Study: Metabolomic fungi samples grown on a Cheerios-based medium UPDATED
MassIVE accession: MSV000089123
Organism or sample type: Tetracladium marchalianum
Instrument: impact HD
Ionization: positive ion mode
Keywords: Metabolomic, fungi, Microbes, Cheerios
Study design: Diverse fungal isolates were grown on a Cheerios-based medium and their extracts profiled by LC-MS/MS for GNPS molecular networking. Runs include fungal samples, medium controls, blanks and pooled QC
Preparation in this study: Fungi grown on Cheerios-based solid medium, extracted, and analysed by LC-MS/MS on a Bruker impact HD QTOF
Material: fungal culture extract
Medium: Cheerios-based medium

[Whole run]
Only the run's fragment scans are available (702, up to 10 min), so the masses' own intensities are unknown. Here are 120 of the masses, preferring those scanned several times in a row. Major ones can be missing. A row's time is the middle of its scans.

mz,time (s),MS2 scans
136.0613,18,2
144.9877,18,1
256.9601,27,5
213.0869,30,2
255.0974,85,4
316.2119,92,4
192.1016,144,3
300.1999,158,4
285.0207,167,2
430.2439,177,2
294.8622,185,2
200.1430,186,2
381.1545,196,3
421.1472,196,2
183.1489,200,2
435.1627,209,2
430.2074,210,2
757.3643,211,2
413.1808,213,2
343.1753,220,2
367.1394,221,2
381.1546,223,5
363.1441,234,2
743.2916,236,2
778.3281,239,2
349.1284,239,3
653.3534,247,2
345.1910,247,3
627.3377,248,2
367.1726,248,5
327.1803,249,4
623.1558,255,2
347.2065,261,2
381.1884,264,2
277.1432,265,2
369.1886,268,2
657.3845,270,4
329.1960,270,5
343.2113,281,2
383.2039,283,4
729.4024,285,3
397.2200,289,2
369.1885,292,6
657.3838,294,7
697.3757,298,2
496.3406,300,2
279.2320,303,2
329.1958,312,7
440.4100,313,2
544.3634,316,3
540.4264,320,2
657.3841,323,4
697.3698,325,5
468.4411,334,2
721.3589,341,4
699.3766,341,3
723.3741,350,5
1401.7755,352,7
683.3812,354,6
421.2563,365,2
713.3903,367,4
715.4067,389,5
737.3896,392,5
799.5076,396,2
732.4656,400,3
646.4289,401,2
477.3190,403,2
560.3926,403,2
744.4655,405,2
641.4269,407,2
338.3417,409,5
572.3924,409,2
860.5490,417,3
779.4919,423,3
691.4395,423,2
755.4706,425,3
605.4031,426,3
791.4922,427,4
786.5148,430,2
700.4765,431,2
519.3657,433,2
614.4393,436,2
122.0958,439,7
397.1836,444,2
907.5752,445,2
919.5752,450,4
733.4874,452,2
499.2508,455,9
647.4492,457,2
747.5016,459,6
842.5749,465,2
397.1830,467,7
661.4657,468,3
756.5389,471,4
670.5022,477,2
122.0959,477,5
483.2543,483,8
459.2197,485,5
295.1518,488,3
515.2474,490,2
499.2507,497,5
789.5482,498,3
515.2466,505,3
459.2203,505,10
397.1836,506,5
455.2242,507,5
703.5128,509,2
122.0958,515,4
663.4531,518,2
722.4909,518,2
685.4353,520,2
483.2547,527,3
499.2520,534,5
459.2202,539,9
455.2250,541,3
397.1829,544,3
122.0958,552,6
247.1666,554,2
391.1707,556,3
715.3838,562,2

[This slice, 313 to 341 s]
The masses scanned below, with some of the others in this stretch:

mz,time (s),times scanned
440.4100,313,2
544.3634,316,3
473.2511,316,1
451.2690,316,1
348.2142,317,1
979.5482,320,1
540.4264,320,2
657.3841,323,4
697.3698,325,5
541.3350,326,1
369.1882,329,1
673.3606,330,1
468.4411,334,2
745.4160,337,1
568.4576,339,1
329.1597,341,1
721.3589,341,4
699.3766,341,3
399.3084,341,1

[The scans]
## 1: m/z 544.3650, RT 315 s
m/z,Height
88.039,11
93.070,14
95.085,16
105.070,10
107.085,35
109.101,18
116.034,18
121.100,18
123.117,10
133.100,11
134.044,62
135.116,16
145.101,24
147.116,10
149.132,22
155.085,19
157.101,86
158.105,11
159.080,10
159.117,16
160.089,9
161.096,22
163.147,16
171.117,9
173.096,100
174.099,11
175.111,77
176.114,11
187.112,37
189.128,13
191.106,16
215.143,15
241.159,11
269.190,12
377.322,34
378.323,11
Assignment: Best ion formula, uncertain: C32H50NO6+. Confidence 0.59.
Assigned peaks: 269.190 = C19H25O+; 241.159 = C17H21O+; 215.143 = C15H19O+; 191.106 = C12H15O2+; 187.112 = C13H15O+; 175.111 = C12H15O+; 173.096 = C12H13O+; 171.117 = C13H15+; 163.147 = C12H19+; 161.096 = C11H13O+; 159.117 = C12H15+; 159.080 = C11H11O+; 157.101 = C12H13+; 155.085 = C12H11+; 149.132 = C11H17+; 147.116 = C11H15+; 145.101 = C11H13+; 135.116 = C10H15+; 134.044 = C4H8NO4+; 133.100 = C10H13+; 123.117 = C9H15+; 121.100 = C9H13+; 116.034 = C4H6NO3+; 109.101 = C8H13+; 107.085 = C8H11+; 105.070 = C8H9+; 95.085 = C7H11+; 93.070 = C7H9+; 88.039 = C3H6NO2+

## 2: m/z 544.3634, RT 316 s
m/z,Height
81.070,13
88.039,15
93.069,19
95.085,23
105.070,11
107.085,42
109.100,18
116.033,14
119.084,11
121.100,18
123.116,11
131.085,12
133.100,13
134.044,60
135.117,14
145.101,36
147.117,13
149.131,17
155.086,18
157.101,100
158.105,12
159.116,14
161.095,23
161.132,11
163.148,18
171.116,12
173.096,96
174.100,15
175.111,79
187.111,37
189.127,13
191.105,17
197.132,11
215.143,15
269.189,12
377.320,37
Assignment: Best ion formula, uncertain: C32H50NO6+. Confidence 0.59.
Assigned peaks: 377.320 = C28H41+; 269.189 = C19H25O+; 215.143 = C15H19O+; 197.132 = C15H17+; 191.105 = C12H15O2+; 189.127 = C13H17O+; 187.111 = C13H15O+; 175.111 = C12H15O+; 173.096 = C12H13O+; 171.116 = C13H15+; 163.148 = C12H19+; 161.132 = C12H17+; 161.095 = C11H13O+; 159.116 = C12H15+; 157.101 = C12H13+; 155.086 = C12H11+; 147.117 = C11H15+; 145.101 = C11H13+; 135.117 = C10H15+; 134.044 = C4H8NO4+; 133.100 = C10H13+; 131.085 = C10H11+; 123.116 = C9H15+; 121.100 = C9H13+; 109.100 = C8H13+; 107.085 = C8H11+; 105.070 = C8H9+; 95.085 = C7H11+; 93.069 = C7H9+; 88.039 = C3H6NO2+; 81.070 = C6H9+

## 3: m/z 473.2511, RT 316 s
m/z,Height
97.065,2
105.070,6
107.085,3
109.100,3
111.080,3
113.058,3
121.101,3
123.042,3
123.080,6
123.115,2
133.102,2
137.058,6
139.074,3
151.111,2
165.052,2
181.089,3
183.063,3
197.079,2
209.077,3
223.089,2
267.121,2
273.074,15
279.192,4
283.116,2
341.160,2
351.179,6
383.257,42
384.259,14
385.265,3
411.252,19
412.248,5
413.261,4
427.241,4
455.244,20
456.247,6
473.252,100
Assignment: Best ion formula, uncertain: C25H38NaO7+. Confidence 0.69.
Assigned peaks: 473.252 = precursor; 411.252 = C24H36NaO4+ (loss of CH2O3); 341.160 = C17H25O7+; 283.116 = C14H19O6+; 279.192 = C15H28NaO3+; 273.074 = C13H14NaO5+; 267.121 = C12H20NaO5+; 209.077 = C9H14NaO4+; 183.063 = C7H12NaO4+; 165.052 = C7H10NaO3+; 151.111 = C10H15O+; 123.080 = C8H11O+; 121.101 = C9H13+; 113.058 = C4H10NaO2+; 111.080 = C7H11O+; 107.085 = C8H11+; 105.070 = C8H9+; 97.065 = C6H9O+

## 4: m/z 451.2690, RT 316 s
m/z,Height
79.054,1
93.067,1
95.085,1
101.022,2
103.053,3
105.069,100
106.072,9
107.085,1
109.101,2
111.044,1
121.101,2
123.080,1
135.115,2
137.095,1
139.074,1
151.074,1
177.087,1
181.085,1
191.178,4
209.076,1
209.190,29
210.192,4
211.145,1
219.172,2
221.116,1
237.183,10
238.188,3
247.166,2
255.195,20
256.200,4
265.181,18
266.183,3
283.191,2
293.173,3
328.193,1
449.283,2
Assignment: Best ion formula, uncertain: C25H39O7+. Confidence 0.58.
Assigned peaks: 255.195 = C15H27O3+; 209.190 = C14H25O+; 105.069 = C8H9+

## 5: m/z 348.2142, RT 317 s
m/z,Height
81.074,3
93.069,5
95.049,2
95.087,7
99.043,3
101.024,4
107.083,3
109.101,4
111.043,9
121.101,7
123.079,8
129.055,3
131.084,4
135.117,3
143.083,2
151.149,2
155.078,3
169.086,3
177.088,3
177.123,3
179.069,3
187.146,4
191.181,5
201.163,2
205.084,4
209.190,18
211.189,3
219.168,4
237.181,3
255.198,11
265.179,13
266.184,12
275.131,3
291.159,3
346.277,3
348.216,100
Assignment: Best ion formula, uncertain: C18H31NNaO4+. A better scan would help confirm this. Confidence 0.73.
Assigned peaks: 348.216 = precursor; 265.179 = C16H25O3+ (loss of C2H6NNaO); 255.198 = C18H25N+•; 237.181 = C13H26NaO2+; 209.190 = C14H25O+; 205.084 = C10H14NaO3+; 201.163 = C15H21+; 177.088 = C9H14NaO2+; 169.086 = C9H13O3+; 135.117 = C10H15+; 129.055 = C6H9O3+; 123.079 = C8H11O+; 121.101 = C9H13+; 109.101 = C8H13+; 101.024 = C4H5O3+; 95.049 = C6H7O+; 93.069 = C7H9+
Ranked candidates for C18H31NO4 [M+Na]+: 10-Nitrolinoleic acid, CCCCCC=CCC(=CCCCCCCCC(=O)O)[N+](=O)[O-], p=0.10; other, p=0.90

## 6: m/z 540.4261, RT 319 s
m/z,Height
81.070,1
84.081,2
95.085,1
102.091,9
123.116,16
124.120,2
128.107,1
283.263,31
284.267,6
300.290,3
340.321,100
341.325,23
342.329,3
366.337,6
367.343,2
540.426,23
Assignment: Ion C31H58NO6+, likely [M+H]+ of C31H57NO6; structure open. Confidence 0.81. Class: Fatty Acyls.
Assigned peaks: 540.426 = precursor; 366.337 = C23H44NO2+; 340.321 = C21H42NO2+; 283.263 = C18H35O2+; 123.116 = C9H15+; 102.091 = C5H12NO+
Ranked candidates for C31H57NO6 [M+H]+: CCCCCCCCCCCCCCCC(=O)OCCN1C(C)(C)CC(OC(=O)CCC(=O)O)CC1(C)C (in silico), p=0.23; other, p=0.77

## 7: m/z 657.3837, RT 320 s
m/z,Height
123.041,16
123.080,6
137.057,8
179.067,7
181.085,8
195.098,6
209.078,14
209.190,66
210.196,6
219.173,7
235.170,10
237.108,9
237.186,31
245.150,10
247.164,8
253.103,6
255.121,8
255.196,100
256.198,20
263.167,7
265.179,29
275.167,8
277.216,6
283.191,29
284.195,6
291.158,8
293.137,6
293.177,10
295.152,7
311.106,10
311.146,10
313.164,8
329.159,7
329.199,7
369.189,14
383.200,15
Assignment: Tentatively CCCCCCCCCCC(C(=O)O)C1(C(=O)O)CCC(=O)O1 or a related isomer (C17H28O6, [2M+H]+). This ion alone may not settle the call. Confidence 0.65.
Assigned peaks: 369.189 = C19H29O7+; 329.159 = C16H25O7+; 313.164 = C16H25O6+; 311.106 = C22H15O2+; 295.152 = C16H23O5+; 293.137 = C16H21O5+; 291.158 = C17H23O4+; 277.216 = C18H29O2+; 265.179 = C16H25O3+; 255.196 = C15H27O3+; 255.121 = C13H19O5+; 235.170 = C15H23O2+; 219.173 = C15H23O+; 209.190 = C14H25O+; 181.085 = C10H13O3+; 123.080 = C8H11O+

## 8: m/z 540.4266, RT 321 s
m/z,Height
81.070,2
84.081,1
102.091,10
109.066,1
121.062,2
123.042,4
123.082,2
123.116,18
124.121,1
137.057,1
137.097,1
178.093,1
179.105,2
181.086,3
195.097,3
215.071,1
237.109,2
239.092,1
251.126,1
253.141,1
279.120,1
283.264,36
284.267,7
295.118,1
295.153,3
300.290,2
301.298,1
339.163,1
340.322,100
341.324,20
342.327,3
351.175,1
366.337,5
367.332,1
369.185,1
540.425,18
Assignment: Ion C31H58NO6+, likely [M+H]+ of C31H57NO6; structure open. Confidence 0.80.
Assigned peaks: 540.425 = precursor; 366.337 = C23H44NO2+; 340.322 = C21H42NO2+; 123.116 = C9H15+; 102.091 = C5H12NO+
Ranked candidates for C31H57NO6 [M+H]+: CCCCCCCCCCCCCCCC(=O)OCCN1C(C)(C)CC(OC(=O)CCC(=O)O)CC1(C)C (in silico), p=0.23; other, p=0.77

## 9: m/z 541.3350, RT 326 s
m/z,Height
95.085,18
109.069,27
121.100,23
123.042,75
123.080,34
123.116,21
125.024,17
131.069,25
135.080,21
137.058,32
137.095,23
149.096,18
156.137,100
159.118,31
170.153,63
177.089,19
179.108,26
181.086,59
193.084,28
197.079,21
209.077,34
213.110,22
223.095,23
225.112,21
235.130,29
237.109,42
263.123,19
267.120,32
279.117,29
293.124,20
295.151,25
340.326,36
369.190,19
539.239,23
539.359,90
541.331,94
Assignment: Fragments with one fitting formula: 125.024 C6H5O3+, 123.116 C9H15+, 121.100 C9H13+, 95.085 C7H11+.

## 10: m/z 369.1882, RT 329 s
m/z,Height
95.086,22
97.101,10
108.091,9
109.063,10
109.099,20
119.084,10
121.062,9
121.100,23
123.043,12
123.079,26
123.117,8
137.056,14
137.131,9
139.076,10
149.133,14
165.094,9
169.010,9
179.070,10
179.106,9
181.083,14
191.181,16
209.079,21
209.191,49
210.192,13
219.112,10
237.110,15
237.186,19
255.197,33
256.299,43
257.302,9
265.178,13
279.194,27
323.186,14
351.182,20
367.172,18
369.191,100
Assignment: Fragments with one fitting formula: 123.117 C9H15+, 121.100 C9H13+, 97.101 C7H13+, 95.086 C7H11+.

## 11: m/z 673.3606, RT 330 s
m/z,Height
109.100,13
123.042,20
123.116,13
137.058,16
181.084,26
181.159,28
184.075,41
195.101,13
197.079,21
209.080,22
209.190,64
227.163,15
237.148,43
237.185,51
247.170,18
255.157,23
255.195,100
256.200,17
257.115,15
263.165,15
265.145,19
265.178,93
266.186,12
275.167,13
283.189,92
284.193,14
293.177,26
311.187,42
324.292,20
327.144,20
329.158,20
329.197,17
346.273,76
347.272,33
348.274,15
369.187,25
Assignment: Fragments with one fitting formula: 123.116 C9H15+. Ranked ion formulas (unconfirmed): C41H50N2NaO5+, score 0.19.

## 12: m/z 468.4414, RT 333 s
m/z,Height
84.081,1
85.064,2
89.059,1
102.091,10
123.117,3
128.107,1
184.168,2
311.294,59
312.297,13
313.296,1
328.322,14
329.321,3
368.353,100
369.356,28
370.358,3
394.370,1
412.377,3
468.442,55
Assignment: Tentatively CCCCCCCCCCCCCCCCCC(=O)OCCN1C(C)(C)CC(O)CC1(C)C or a related isomer (C29H57NO3, [M+H]+). Confidence 0.63.
Assigned peaks: 468.442 = precursor; 368.353 = C23H46NO2+; 328.322 = C20H42NO2+; 311.294 = C20H39O2+; 102.091 = C5H12NO+

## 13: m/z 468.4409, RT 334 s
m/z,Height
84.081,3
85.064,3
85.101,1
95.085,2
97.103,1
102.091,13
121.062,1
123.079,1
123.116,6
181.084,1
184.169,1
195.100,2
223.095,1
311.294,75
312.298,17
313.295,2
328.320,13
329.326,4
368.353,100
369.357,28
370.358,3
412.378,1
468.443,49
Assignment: Tentatively CCCCCCCCCCCCCCCCCC(=O)OCCN1C(C)(C)CC(O)CC1(C)C or a related isomer (C29H57NO3, [M+H]+). Confidence 0.63. Class: Fatty Acyls.
Assigned peaks: 468.443 = precursor; 368.353 = C23H46NO2+; 328.320 = C20H42NO2+; 311.294 = C20H39O2+; 123.116 = C9H15+; 102.091 = C5H12NO+

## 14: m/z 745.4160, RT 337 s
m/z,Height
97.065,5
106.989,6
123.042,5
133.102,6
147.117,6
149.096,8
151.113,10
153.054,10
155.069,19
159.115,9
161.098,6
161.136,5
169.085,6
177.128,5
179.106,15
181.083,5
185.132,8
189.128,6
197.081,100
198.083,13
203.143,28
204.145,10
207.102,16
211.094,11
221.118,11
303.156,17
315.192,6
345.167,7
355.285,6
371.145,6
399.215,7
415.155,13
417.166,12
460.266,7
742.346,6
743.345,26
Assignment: Fragments with one fitting formula: 147.117 C11H15+, 133.102 C10H13+.

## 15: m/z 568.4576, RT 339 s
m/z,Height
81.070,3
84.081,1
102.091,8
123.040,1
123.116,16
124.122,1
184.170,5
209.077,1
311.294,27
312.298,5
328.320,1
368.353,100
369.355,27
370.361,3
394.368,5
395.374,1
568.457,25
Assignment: Ion C33H62NO6+, likely [M+H]+ of C33H61NO6; structure open. Confidence 0.85.
Assigned peaks: 568.457 = precursor; 394.368 = C25H48NO2+; 368.353 = C23H46NO2+; 311.294 = C20H39O2+; 184.170 = C11H22NO+; 123.116 = C9H15+; 102.091 = C5H12NO+
Ranked candidates for C33H61NO6 [M+H]+: CCCCCCCCCCCCCCCCCC(=O)OCCN1C(C)(C)CC(OC(=O)CCC(=O)O)CC1(C)C (in silico), p=0.21; other, p=0.79

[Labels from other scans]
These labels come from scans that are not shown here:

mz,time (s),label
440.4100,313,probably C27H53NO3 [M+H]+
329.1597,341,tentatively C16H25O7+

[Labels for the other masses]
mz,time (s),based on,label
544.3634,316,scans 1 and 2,tentatively C32H50NO6+
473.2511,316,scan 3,tentatively C25H38NaO7+
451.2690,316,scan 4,tentatively C25H39O7+
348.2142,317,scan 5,tentatively C18H31NNaO4+
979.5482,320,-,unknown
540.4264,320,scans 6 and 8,probably C31H57NO6 [M+H]+
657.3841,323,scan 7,"tentatively CCCCCCCCCCC(C(=O)O)C1(C(=O)O)CCC(=O)O1 or an isomer, C17H28O6 [2M+H]+"
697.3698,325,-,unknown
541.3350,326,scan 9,unknown
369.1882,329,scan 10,unknown
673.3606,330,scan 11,unknown
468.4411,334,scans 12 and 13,"tentatively CCCCCCCCCCCCCCCCCC(=O)OCCN1C(C)(C)CC(O)CC1(C)C or an isomer, C29H57NO3 [M+H]+, usually a lab contaminant"
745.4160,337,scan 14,unknown
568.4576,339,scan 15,probably C33H61NO6 [M+H]+
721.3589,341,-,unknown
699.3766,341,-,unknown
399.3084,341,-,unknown